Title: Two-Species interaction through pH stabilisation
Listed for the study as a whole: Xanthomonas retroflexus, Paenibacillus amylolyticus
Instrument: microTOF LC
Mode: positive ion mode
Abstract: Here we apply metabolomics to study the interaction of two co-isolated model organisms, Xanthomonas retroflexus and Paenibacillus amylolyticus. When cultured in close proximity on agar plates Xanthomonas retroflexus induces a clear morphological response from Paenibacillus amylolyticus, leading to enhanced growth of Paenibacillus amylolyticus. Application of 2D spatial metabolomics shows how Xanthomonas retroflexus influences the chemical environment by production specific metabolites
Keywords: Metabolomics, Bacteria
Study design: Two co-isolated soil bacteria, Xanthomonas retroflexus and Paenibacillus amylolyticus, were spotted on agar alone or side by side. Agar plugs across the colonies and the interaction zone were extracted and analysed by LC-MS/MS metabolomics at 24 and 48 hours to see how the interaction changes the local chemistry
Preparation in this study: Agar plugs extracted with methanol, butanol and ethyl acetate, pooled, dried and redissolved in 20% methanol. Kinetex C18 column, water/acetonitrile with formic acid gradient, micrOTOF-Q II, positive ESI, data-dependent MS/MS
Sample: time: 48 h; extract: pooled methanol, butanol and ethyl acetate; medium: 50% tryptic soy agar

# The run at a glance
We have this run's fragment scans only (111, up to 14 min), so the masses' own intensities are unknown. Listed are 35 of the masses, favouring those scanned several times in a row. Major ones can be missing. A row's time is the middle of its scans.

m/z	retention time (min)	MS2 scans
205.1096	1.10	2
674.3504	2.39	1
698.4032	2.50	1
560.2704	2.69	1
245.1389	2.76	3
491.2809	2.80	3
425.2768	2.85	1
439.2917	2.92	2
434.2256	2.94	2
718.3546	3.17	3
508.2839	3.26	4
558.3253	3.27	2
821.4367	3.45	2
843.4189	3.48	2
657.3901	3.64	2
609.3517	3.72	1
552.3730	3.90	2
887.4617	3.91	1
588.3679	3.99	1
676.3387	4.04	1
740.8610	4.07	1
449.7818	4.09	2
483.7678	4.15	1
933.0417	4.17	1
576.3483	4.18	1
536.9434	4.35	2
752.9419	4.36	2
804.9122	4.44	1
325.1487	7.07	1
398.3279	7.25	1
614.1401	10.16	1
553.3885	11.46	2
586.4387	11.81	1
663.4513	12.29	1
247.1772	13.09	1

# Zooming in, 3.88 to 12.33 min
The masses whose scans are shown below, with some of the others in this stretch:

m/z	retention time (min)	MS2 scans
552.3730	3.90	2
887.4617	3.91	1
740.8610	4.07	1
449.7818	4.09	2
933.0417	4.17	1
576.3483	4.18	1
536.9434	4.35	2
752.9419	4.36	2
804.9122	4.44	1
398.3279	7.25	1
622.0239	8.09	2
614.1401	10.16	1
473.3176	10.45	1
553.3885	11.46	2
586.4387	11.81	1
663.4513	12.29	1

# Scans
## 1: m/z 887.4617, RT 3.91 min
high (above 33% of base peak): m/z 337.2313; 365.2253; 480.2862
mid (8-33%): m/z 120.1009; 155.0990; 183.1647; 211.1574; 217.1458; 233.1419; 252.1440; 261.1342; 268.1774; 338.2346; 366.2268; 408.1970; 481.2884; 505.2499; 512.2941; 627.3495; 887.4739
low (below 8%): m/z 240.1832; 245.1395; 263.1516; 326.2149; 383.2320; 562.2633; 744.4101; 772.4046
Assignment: C46H63N8O10+; most likely C46H62N8O10 as [M+H]+. No structure assigned. This scan alone may not settle the call. Estimated probability 0.72.
Chance of each structure for C46H62N8O10 [M+H]+: CCC(C)C(NC(=O)C1CCCN1C(=O)CNC(=O)C1CCCN1C(=O)C(Cc1ccccc1)NC(=O)C1CCCN1C(=O)C(N)Cc1ccc(O)cc1)C(=O)N1CCCC1C(=O)O: 0.29; other: 0.71
Peak formulas, by exact mass: m/z 887.4739 C46H63N8O10+ precursor; m/z 240.1832 C11H22N5O+; m/z 211.1574 C10H19N4O+

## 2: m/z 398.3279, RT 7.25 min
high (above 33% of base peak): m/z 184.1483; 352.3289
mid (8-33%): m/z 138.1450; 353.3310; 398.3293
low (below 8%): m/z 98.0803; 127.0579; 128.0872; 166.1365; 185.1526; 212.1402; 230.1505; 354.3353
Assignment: Ion formula probably C23H44NO4+. This scan alone may not settle the call. Much of the strong signal is not assigned to this ion.

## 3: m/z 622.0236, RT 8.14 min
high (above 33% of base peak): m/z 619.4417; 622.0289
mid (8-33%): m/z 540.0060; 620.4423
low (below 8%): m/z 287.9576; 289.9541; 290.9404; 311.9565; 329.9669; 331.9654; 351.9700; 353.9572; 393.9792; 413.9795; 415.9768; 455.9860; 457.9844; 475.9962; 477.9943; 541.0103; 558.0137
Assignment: Likely inorganic or metal-containing ion. This scan alone may not settle the call. Estimated probability 0.76.

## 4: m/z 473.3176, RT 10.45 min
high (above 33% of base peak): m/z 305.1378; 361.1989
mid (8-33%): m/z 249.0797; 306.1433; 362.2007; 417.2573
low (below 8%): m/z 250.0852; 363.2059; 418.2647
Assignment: C29H46O3P+; most likely C29H45O3P as [M+H]+. No structure assigned. Estimated probability 0.84. Class: Benzene and substituted derivatives. This scan alone may not settle the call.
Chance of each structure for C29H45O3P [M+H]+: CC(C)(C)c1ccc(OP(C)(=O)Oc2ccc(C(C)(C)C)cc2C(C)(C)C)c(C(C)(C)C)c1: 0.20; bis(2,4-ditert-butylphenyl) methyl phosphite, COP(Oc1ccc(C(C)(C)C)cc1C(C)(C)C)Oc1ccc(C(C)(C)C)cc1C(C)(C)C: 0.11; Cc1cc(C(C)(C)C)c(OP(O)Oc2ccc(C(C)(C)C)cc2C(C)(C)C)c(C(C)(C)C)c1: 0.09; other: 0.60
Peak formulas, by exact mass: m/z 417.2573 C25H38O3P+ loss of C4H8; m/z 361.1989 C21H30O3P+ loss of C8H16

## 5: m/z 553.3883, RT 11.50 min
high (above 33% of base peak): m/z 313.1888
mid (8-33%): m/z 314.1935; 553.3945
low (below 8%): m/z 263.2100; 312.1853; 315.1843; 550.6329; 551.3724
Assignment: Ion formula probably C30H58NaO5S+. This scan alone may not settle the call. Much of the strong signal is not assigned to this ion.

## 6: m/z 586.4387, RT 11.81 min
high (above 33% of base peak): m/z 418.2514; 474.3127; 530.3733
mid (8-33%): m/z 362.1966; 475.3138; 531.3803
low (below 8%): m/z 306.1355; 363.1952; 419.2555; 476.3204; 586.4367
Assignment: C36H61NO3P+; most likely C36H60NO3P as [M+H]+. No structure assigned. Estimated probability 0.75. Class: Benzene and substituted derivatives. This scan alone may not settle the call.
Peak formulas, by exact mass: m/z 586.4367 C36H61NO3P+ precursor; m/z 530.3733 C32H53NO3P+ loss of C4H8; m/z 474.3127 C28H45NO3P+ loss of C8H16; m/z 418.2514 C24H37NO3P+ loss of C12H24

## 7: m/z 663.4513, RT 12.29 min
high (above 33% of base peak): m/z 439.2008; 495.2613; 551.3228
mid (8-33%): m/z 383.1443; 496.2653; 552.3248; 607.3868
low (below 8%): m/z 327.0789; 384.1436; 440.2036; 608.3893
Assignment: Likely Tris(2,4-di-tert-butylphenyl)phosphate, CC(C)(C)c1ccc(OP(=O)(Oc2ccc(C(C)(C)C)cc2C(C)(C)C)Oc2ccc(C(C)(C)C)cc2C(C)(C)C)c(C(C)(C)C)c1 (C42H63O4P, [M+H]+).

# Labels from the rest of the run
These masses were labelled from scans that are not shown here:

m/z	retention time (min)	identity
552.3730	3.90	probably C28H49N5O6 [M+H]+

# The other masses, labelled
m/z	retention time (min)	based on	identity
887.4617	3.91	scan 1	probably C46H62N8O10 [M+H]+
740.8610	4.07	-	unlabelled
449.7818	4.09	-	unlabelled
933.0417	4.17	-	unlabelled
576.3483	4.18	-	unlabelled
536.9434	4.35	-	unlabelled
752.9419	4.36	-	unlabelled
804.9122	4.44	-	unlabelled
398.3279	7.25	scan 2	tentatively C23H44NO4+ (the spectrum may be mixed)
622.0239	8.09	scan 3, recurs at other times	probably an inorganic or metal-containing ion (perhaps background, or a peak's tail)
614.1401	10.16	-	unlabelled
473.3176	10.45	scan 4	probably C29H45O3P [M+H]+
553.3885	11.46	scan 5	tentatively C30H58NaO5S+ (the spectrum may be mixed)
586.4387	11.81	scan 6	probably C36H60NO3P [M+H]+
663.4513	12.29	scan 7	likely Tris(2,4-di-tert-butylphenyl)phosphate, C42H63O4P [M+H]+, usually a lab contaminant